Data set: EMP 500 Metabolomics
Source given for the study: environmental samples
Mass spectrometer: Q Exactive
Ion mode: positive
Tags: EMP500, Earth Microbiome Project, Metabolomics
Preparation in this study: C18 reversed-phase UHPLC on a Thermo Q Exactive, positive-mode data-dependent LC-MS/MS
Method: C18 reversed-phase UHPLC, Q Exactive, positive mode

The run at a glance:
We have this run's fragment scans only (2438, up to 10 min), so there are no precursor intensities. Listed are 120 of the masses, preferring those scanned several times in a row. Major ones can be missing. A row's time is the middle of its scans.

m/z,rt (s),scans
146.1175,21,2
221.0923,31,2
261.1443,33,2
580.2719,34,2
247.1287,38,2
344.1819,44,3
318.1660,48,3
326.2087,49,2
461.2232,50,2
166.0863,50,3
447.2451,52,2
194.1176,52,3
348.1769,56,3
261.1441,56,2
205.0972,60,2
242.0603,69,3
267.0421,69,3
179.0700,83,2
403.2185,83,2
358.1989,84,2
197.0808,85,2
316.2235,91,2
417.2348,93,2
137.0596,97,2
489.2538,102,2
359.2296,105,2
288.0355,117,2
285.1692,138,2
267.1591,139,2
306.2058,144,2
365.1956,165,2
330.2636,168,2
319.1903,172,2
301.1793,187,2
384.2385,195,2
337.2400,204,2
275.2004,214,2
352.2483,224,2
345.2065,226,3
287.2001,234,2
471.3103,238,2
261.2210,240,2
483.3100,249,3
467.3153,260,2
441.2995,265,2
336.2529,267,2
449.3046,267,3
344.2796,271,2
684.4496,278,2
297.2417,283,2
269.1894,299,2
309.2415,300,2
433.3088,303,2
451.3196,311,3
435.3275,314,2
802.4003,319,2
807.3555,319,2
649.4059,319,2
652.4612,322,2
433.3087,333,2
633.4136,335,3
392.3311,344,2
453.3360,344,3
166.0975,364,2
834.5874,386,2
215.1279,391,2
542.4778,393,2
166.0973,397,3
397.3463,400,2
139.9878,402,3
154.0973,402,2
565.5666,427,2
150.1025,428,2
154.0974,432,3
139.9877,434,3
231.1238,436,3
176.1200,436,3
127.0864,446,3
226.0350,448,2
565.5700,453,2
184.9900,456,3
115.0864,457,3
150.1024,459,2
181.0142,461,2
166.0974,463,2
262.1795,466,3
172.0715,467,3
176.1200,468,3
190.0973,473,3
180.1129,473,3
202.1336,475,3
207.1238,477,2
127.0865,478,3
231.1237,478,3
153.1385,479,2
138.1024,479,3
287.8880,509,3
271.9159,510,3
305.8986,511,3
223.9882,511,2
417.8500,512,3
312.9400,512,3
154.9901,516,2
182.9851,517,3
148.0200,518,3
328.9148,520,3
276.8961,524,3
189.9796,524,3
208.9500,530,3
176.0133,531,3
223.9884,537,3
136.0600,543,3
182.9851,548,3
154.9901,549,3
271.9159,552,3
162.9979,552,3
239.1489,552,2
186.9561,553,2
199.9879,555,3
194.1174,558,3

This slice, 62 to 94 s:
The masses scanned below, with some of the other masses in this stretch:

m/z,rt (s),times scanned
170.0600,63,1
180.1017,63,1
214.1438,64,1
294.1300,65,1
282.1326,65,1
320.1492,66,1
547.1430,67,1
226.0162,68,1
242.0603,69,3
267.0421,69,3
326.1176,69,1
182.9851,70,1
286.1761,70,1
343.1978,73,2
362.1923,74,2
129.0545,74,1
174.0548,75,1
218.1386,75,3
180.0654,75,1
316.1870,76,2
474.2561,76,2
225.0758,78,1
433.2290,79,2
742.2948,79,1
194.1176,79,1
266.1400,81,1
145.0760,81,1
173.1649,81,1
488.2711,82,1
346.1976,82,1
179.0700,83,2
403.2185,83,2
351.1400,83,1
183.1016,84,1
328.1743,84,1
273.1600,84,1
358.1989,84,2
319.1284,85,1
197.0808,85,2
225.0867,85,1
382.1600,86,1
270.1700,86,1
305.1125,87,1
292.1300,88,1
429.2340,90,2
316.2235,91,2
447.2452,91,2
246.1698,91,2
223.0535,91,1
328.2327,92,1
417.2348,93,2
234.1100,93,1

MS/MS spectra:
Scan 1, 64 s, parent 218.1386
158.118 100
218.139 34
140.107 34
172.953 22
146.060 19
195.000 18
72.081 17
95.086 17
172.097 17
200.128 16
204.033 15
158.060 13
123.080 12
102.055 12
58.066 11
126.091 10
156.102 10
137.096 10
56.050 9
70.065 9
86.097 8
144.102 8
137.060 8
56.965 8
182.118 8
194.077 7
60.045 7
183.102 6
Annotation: Composition C10H20NO4+; not identified further. Estimated probability 0.99.
Peaks:
56.050: C3H6N+ loss of C7H14O4
58.066: C3H8N+ loss of C7H12O4
60.045: C2H6NO+ loss of C8H14O3
70.065: C4H8N+ loss of C6H12O4
72.081: C4H10N+ loss of C6H10O4
86.097: C5H12N+ loss of C5H8O4
95.086: C7H11+ loss of C3H9NO4
102.055: C4H8NO2+ loss of C6H12O2
123.080: C8H11O+
126.091: C7H12NO+ loss of C3H8O3
137.060: C8H9O2+
137.096: C9H13O+
140.107: C8H14NO+ loss of C2H6O3
144.102: C7H14NO2+ loss of C3H6O2
156.102: C8H14NO2+ loss of C2H6O2
158.118: C8H16NO2+ loss of C2H4O2
172.097: C8H14NO3+ loss of C2H6O
182.118: C10H16NO2+ loss of 2 H2O
183.102: C10H15O3+ loss of H2O + NH3
200.128: C10H18NO3+ loss of H2O
218.139: precursor

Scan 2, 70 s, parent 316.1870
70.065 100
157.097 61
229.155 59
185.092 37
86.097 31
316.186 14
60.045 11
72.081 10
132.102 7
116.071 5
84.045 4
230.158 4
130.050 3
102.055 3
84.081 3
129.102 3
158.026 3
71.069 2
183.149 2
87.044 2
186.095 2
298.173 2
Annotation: [M+H]+ of C14H25N3O5; a weak lead is Ser-Pro-Ile, CCC(C)C(NC(=O)C1CCCN1C(=O)C(N)CO)C(=O)O or something close to it. Estimated probability 0.55.
Peaks:
60.045: C2H6NO+
70.065: C4H8N+
72.081: C4H10N+
84.045: C4H6NO+
86.097: C5H12N+
116.071: C5H10NO2+
132.102: C6H14NO2+ loss of C8H12N2O3
157.097: C7H13N2O2+ loss of C7H13NO3
185.092: C8H13N2O3+ loss of C6H13NO2
229.155: C11H21N2O3+ loss of C3H5NO2
316.186: precursor

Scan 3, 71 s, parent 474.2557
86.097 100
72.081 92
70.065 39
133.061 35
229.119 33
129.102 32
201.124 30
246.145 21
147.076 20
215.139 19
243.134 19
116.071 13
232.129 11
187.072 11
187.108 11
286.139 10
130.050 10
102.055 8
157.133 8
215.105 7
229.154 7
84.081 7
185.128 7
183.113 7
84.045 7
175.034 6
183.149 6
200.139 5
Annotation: C20H36N5O8+; most likely C20H35N5O8 as [M+H]+. No structure assigned. This scan alone may not settle the call. Estimated probability 0.71.
Peaks:
70.065: C4H8N+
72.081: C4H10N+
84.045: C4H6NO+
84.081: C5H10N+
86.097: C5H12N+
102.055: C4H8NO2+
116.071: C5H10NO2+
129.102: C6H13N2O+
130.050: C5H8NO3+
133.061: C4H9N2O3+
147.076: C5H11N2O3+
157.133: C8H17N2O+
175.034: C5H7N2O5+
183.113: C9H15N2O2+
183.149: C10H19N2O+
185.128: C9H17N2O2+
187.072: C7H11N2O4+
187.108: C8H15N2O3+
200.139: C9H18N3O2+
201.124: C9H17N2O3+
215.139: C10H19N2O3+
229.119: C10H17N2O4+
232.129: C9H18N3O4+
243.134: C11H19N2O4+
246.145: C10H20N3O4+
286.139: C12H20N3O5+ loss of C8H16N2O3

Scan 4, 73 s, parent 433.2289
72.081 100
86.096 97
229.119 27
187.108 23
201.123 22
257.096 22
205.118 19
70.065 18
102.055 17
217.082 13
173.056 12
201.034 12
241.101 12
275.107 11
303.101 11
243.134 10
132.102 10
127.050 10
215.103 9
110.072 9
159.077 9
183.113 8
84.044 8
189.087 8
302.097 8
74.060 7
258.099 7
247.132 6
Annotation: C18H33N4O8+; most likely C18H32N4O8 as [M+H]+. No structure assigned. Estimated probability 0.94. Class: Polypeptides.
Peaks:
70.065: C4H8N+
72.081: C4H10N+
74.060: C3H8NO+
84.044: C4H6NO+
86.096: C5H12N+
102.055: C4H8NO2+
110.072: C5H8N3+
127.050: C5H7N2O2+
132.102: C6H14NO2+
159.077: C6H11N2O3+
173.056: C6H9N2O4+
183.113: C9H15N2O2+
187.108: C8H15N2O3+
189.087: C7H13N2O4+
201.123: C9H17N2O3+
205.118: C8H17N2O4+
215.103: C9H15N2O4+
217.082: C8H13N2O5+
229.119: C10H17N2O4+
243.134: C11H19N2O4+ loss of C7H14N2O4
247.132: C15H19O3+
Structure candidates for C18H32N4O8 [M+H]+, most likely first:
Asp-Leu-Val-Ser, CC(C)CC(NC(=O)C(N)CC(=O)O)C(=O)NC(C(=O)NC(CO)C(=O)O)C(C)C 8%
CC(C)CC(NC(=O)C(CC(=O)O)NC(=O)C(N)C(C)C)C(=O)NC(CO)C(=O)O (in silico) 3%
other 89%

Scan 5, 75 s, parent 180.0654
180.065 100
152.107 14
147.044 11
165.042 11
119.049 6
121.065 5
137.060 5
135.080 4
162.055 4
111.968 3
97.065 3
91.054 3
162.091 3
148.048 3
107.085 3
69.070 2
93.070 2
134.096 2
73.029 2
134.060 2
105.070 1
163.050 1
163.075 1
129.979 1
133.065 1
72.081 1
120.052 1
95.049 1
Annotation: C9H10NO3+; most likely C9H9NO3 as [M+H]+. No structure assigned.

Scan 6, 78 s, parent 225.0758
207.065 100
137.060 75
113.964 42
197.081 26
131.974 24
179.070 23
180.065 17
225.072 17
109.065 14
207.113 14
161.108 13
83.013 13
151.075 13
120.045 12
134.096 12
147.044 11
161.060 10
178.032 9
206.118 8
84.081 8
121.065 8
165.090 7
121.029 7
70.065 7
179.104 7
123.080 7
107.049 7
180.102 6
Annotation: Composition C11H13O5+; not identified further. Estimated probability 0.99.
Peaks:
83.013: C4H3O2+ loss of C7H10O3
107.049: C7H7O+ loss of C4H6O4
109.065: C7H9O+ loss of C4H4O4
121.029: C7H5O2+ loss of C4H8O3
121.065: C8H9O+ loss of C3H4O4
123.080: C8H11O+ loss of C3H2O4
137.060: C8H9O2+ loss of C3H4O3
147.044: C9H7O2+ loss of C2H6O3
151.075: C9H11O2+ loss of C2H2O3
161.060: C10H9O2+ loss of CH2O2 + H2O
179.070: C10H11O3+ loss of CH2O2
197.081: C10H13O4+ loss of CO
207.065: C11H11O4+ loss of H2O
Structure candidates for C11H12O5 [M+H]+, most likely first:
Periplanetin D, Cc1c(O)cc2c(c1O)C(=O)OC(CO)C2 8%
COc1cc(O)c2c(c1)C(O)C(C)OC2=O 3%
other 89%

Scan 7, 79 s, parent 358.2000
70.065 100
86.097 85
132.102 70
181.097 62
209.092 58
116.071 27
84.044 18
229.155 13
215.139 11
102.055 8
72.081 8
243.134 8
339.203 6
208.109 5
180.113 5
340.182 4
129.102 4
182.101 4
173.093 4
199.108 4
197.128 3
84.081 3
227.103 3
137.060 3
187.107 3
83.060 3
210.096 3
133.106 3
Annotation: By mass alone: 116.071 C5H10NO2+, 102.055 C4H8NO2+, 86.097 C5H12N+, 84.044 C4H6NO+, 72.081 C4H10N+, 70.065 C4H8N+. Possible markers: 86.097 (leucine or isoleucine immonium), 84.044 (glutamate or glutamine fragment), 70.065 (proline immonium).

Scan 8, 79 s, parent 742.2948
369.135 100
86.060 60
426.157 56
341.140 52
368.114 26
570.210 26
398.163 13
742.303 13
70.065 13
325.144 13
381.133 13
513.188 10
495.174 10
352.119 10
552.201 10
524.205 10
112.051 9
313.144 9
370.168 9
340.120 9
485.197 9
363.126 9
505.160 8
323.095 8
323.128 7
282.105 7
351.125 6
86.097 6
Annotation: By mass alone: 86.097 C5H12N+, 86.060 C4H8NO+, 70.065 C4H8N+.

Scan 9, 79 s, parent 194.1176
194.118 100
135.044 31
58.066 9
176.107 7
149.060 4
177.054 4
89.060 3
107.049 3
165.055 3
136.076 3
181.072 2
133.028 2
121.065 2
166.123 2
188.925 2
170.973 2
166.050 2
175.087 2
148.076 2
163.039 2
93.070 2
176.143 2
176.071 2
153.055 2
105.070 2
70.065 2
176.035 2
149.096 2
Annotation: C11H16NO2+; most likely C11H15NO2 as [M+H]+. No structure assigned. Estimated probability 0.90.
Peaks:
58.066: C3H8N+ loss of C8H8O2
70.065: C4H8N+ loss of C7H8O2
93.070: C7H9+ loss of C4H7NO2
105.070: C8H9+ loss of C3H7NO2
107.049: C7H7O+ loss of C4H9NO
121.065: C8H9O+ loss of C3H7NO
135.044: C8H7O2+ loss of C3H9N
136.076: C8H10NO+ loss of C3H6O
148.076: C9H10NO+ loss of C2H6O
149.060: C9H9O2+ loss of C2H7N
149.096: C10H13O+ loss of CH3NO
166.123: C10H16NO+ loss of CO
176.107: C11H14NO+ loss of H2O
194.118: precursor

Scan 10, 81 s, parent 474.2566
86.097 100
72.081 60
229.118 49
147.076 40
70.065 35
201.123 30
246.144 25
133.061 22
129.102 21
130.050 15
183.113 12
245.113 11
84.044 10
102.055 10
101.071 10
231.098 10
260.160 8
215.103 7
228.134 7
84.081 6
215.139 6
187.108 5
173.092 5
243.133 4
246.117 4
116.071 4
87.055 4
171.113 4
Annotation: By mass alone: 147.076 C5H11N2O3+, 130.050 C5H8NO3+, 102.055 C4H8NO2+, 101.071 C4H9N2O+, 86.097 C5H12N+, 84.081 C5H10N+, 84.044 C4H6NO+, 72.081 C4H10N+, 70.065 C4H8N+. Possible markers: 86.097 (leucine or isoleucine immonium), 70.065 (proline immonium).

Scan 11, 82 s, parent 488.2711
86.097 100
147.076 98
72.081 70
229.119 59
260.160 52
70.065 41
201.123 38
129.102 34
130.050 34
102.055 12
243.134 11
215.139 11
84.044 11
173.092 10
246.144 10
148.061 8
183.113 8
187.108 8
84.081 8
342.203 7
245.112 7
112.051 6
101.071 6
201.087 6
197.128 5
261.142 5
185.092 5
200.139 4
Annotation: Tentative composition C21H38N5O8+. Estimated probability 0.68.
Peaks:
70.065: C4H8N+
72.081: C4H10N+
84.044: C4H6NO+
84.081: C5H10N+
86.097: C5H12N+
101.071: C4H9N2O+
102.055: C4H8NO2+
112.051: C4H6N3O+
129.102: C6H13N2O+
130.050: C5H8NO3+
147.076: C5H11N2O3+
148.061: C5H10NO4+
173.092: C7H13N2O3+
183.113: C9H15N2O2+
185.092: C8H13N2O3+
187.108: C8H15N2O3+
197.128: C10H17N2O2+
200.139: C9H18N3O2+
201.087: C8H13N2O4+
201.123: C9H17N2O3+
215.139: C10H19N2O3+
229.119: C10H17N2O4+
243.134: C11H19N2O4+
246.144: C10H20N3O4+
260.160: C11H22N3O4+
342.203: C16H28N3O5+ loss of C5H10N2O3

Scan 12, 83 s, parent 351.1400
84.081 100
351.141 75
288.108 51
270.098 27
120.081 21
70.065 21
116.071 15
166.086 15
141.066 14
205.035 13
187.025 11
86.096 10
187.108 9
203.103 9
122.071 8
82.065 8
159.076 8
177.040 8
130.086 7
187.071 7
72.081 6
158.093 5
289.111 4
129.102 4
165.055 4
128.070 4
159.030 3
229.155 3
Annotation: By mass alone: 159.076 C6H11N2O3+, 141.066 C6H9N2O2+, 120.081 C8H10N+, 116.071 C5H10NO2+, 86.096 C5H12N+, 84.081 C5H10N+, 82.065 C5H8N+, 72.081 C4H10N+, 70.065 C4H8N+. Possible markers: 120.081 (phenylalanine immonium), 84.081 (lysine or pipecolate immonium), 70.065 (proline immonium). Tentative formulas, best first: C14H19N6O5+ 0.09.

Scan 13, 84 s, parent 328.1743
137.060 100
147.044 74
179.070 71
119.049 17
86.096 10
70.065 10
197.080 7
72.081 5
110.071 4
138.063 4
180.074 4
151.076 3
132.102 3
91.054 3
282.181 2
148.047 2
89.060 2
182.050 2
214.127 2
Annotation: Tentative composition C16H26NO6+. Estimated probability 0.53.
Peaks:
119.049: C8H7O+
137.060: C8H9O2+ loss of C8H17NO4
147.044: C9H7O2+
179.070: C10H11O3+ loss of C6H15NO3
197.080: C10H13O4+ loss of C6H13NO2

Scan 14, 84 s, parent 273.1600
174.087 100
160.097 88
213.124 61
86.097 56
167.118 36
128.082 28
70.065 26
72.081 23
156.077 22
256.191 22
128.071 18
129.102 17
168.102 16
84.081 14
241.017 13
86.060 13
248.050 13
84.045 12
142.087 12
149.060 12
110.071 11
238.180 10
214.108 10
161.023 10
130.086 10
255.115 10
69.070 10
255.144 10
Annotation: By mass alone: 142.087 C7H12NO2+, 86.097 C5H12N+, 86.060 C4H8NO+, 84.081 C5H10N+, 84.045 C4H6NO+, 72.081 C4H10N+, 70.065 C4H8N+, 69.070 C5H9+. Possible markers: 86.097 (leucine or isoleucine immonium), 70.065 (proline immonium).

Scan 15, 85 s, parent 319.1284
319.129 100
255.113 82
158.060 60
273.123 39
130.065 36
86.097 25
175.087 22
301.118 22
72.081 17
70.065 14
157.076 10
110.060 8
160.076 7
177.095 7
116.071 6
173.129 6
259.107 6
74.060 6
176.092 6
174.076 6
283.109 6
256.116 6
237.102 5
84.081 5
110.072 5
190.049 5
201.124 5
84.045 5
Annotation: C16H19N2O5+; most likely C16H18N2O5 as [M+H]+. No structure assigned. Estimated probability 0.78.
Peaks:
70.065: C4H8N+
72.081: C4H10N+
74.060: C3H8NO+
84.045: C4H6NO+
84.081: C5H10N+
86.097: C5H12N+
110.060: C6H8NO+
116.071: C5H10NO2+
130.065: C9H8N+ loss of C7H11NO5
157.076: C10H9N2+ loss of C6H10O5
158.060: C10H8NO+ loss of C6H11NO4
160.076: C10H10NO+ loss of C6H9NO4
174.076: C7H12NO4+ loss of C9H7NO
175.087: C10H11N2O+ loss of C6H8O4
190.049: C10H8NO3+ loss of C6H11NO2
237.102: C15H13N2O+
255.113: C15H15N2O2+ loss of CH2O2 + H2O
259.107: C14H15N2O3+ loss of C2H4O2
273.123: C15H17N2O3+ loss of CH2O2
283.109: C16H15N2O3+ loss of 2 H2O
301.118: C16H17N2O4+ loss of H2O
319.129: precursor

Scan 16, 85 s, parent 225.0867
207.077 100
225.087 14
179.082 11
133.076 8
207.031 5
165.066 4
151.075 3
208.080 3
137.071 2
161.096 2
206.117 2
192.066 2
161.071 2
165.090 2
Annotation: C10H13N2O4+; most likely C10H12N2O4 as [M+H]+. No structure assigned. Estimated probability 0.94.
Peaks:
133.076: C8H9N2+ loss of C2H4O4
179.082: C9H11N2O2+ loss of CH2O2
207.077: C10H11N2O3+ loss of H2O
225.087: precursor
Structure candidates for C10H12N2O4 [M+H]+, most likely first:
3-[5-(2-carboxyethyl)pyrazin-2-yl]propanoic acid, O=C(O)CCc1cnc(CCC(=O)O)cn1 28%
other 72%

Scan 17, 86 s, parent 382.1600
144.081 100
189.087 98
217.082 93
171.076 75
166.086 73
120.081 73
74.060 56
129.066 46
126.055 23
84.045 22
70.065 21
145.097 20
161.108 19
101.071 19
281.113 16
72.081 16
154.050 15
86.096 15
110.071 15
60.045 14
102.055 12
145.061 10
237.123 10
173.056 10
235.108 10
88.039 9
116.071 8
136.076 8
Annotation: C17H24N3O7+; most likely C17H23N3O7 as [M+H]+. No structure assigned. Estimated probability 0.92.
Peaks:
60.045: C2H6NO+
70.065: C4H8N+
72.081: C4H10N+
74.060: C3H8NO+
84.045: C4H6NO+
86.096: C5H12N+
88.039: C3H6NO2+
101.071: C4H9N2O+
102.055: C4H8NO2+
110.071: C5H8N3+
116.071: C5H10NO2+
120.081: C8H10N+
126.055: C6H8NO2+
129.066: C5H9N2O2+
136.076: C8H10NO+
144.081: C10H10N+
145.061: C5H9N2O3+
154.050: C7H8NO3+
161.108: C10H13N2+
166.086: C9H12NO2+
171.076: C7H11N2O3+
173.056: C6H9N2O4+
189.087: C7H13N2O4+ loss of C10H11NO3
217.082: C8H13N2O5+ loss of C9H11NO2
235.108: C12H15N2O3+ loss of C5H9NO4
237.123: C12H17N2O3+ loss of C5H7NO4
281.113: C13H17N2O5+ loss of C4H7NO2
Structure candidates for C17H23N3O7 [M+H]+, most likely first:
Asp-Thr-Phe, CC(O)C(NC(=O)C(N)CC(=O)O)C(=O)NC(Cc1ccccc1)C(=O)O 9%
Ser-Glu-Phe, NC(CO)C(=O)NC(CCC(=O)O)C(=O)NC(Cc1ccccc1)C(=O)O 7%
Glu-Ser-Phe, NC(CCC(=O)O)C(=O)NC(CO)C(=O)NC(Cc1ccccc1)C(=O)O 4%
other 80%

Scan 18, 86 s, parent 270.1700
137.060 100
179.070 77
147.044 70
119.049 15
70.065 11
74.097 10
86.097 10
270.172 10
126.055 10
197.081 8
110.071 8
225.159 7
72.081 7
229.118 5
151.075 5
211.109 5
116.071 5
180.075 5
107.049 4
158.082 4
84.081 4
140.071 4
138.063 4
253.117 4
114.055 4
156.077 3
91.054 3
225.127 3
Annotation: C14H24NO4+; most likely C14H23NO4 as [M+H]+. No structure assigned. Estimated probability 0.72.
Peaks:
70.065: C4H8N+
72.081: C4H10N+ loss of C10H14O4
74.097: C4H12N+ loss of C10H12O4
86.097: C5H12N+ loss of C9H12O4
107.049: C7H7O+ loss of C7H17NO3
116.071: C5H10NO2+ loss of C9H14O2
119.049: C8H7O+
126.055: C6H8NO2+ loss of C8H16O2
137.060: C8H9O2+ loss of C6H15NO2
147.044: C9H7O2+
151.075: C9H11O2+ loss of C5H13NO2
197.081: C10H13O4+ loss of C4H11N
270.172: precursor

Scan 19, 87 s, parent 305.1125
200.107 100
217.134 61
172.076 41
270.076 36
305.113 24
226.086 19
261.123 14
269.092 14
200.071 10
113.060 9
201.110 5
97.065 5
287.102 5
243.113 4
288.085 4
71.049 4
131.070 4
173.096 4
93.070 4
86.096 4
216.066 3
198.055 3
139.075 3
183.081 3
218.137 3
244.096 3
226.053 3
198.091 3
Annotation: Composition C15H17N2O5+; not identified further. Estimated probability 0.93.
Peaks:
97.065: C6H9O+
113.060: C6H9O2+ loss of C9H8N2O3
172.076: C11H10NO+ loss of C4H7NO4
200.071: C12H10NO2+ loss of C3H7NO3
200.107: C13H14NO+ loss of C2H3NO4
217.134: C13H17N2O+ loss of C2O4
226.086: C14H12NO2+ loss of CH5NO3
243.113: C14H15N2O2+ loss of CH2O3
261.123: C14H17N2O3+ loss of CO2
269.092: C15H13N2O3+ loss of 2 H2O
270.076: C15H12NO4+ loss of H2O + NH3
287.102: C15H15N2O4+ loss of H2O
288.085: C15H14NO5+ loss of NH3
305.113: precursor

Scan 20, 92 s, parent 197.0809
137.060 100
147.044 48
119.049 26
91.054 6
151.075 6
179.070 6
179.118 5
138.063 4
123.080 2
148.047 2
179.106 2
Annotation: [M+H]+ of C10H12O4; a weak lead is 4Hydroxy3MEthoxyPhenylPropionic acid, COc1cc(CCC(=O)O)ccc1O or something close to it. Estimated probability 0.65.
Peaks:
91.054: C7H7+ loss of C3H6O4
119.049: C8H7O+ loss of C2H6O3
137.060: C8H9O2+ loss of C2H4O2
147.044: C9H7O2+
151.075: C9H11O2+ loss of CH2O2
179.070: C10H11O3+ loss of H2O
Structure candidates for C10H12O4 [M+H]+, most likely first:
4Hydroxy3MEthoxyPhenylPropionic acid, COc1cc(CCC(=O)O)ccc1O 16%
COc1cc(CC(=O)CO)ccc1O 9%
1-(4-hydroxy-3-methoxyphenyl)-2-methoxyethanone, COCC(=O)c1ccc(O)c(OC)c1 8%
other 67%

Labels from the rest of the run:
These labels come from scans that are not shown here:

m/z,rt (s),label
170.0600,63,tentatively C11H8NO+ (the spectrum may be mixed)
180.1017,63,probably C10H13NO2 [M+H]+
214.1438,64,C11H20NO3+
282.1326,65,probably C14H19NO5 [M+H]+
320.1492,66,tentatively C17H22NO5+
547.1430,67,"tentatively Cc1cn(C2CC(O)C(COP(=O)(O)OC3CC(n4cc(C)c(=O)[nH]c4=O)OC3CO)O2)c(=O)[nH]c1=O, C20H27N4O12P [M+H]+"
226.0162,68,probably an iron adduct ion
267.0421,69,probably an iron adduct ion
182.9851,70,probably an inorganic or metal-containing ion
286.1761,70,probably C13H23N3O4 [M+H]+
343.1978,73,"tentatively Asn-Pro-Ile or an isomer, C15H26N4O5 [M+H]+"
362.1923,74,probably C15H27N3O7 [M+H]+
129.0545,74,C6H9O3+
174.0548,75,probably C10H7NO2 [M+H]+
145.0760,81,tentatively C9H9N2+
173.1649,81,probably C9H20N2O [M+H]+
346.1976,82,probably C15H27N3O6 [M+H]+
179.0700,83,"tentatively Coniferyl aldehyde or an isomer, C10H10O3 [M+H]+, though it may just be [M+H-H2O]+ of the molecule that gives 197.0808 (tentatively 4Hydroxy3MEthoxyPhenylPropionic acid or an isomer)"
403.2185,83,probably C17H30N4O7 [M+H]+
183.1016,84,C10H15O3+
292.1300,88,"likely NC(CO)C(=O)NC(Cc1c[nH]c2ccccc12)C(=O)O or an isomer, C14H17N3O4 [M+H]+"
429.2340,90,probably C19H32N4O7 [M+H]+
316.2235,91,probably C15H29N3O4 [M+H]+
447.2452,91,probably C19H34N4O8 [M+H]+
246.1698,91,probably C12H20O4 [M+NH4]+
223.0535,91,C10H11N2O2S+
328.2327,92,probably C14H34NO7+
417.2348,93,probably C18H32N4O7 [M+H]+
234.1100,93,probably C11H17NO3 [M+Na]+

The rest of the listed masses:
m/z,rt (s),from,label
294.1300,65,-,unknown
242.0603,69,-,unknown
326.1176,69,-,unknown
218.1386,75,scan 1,C10H20NO4+
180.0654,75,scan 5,probably C9H9NO3 [M+H]+
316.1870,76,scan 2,"tentatively Ser-Pro-Ile or an isomer, C14H25N3O5 [M+H]+"
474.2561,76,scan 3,probably C20H35N5O8 [M+H]+
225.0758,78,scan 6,C11H13O5+
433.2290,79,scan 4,probably C18H32N4O8 [M+H]+
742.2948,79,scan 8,unknown
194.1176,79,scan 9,probably C11H15NO2 [M+H]+
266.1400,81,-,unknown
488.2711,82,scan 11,tentatively C21H38N5O8+
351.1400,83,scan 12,unknown
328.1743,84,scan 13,tentatively C16H26NO6+
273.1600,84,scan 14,unknown
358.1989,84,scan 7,unknown
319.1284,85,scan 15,probably C16H18N2O5 [M+H]+
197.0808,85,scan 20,"tentatively 4Hydroxy3MEthoxyPhenylPropionic acid or an isomer, C10H12O4 [M+H]+"
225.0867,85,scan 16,probably C10H12N2O4 [M+H]+
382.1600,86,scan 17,probably C17H23N3O7 [M+H]+
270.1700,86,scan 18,probably C14H23NO4 [M+H]+
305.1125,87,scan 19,C15H17N2O5+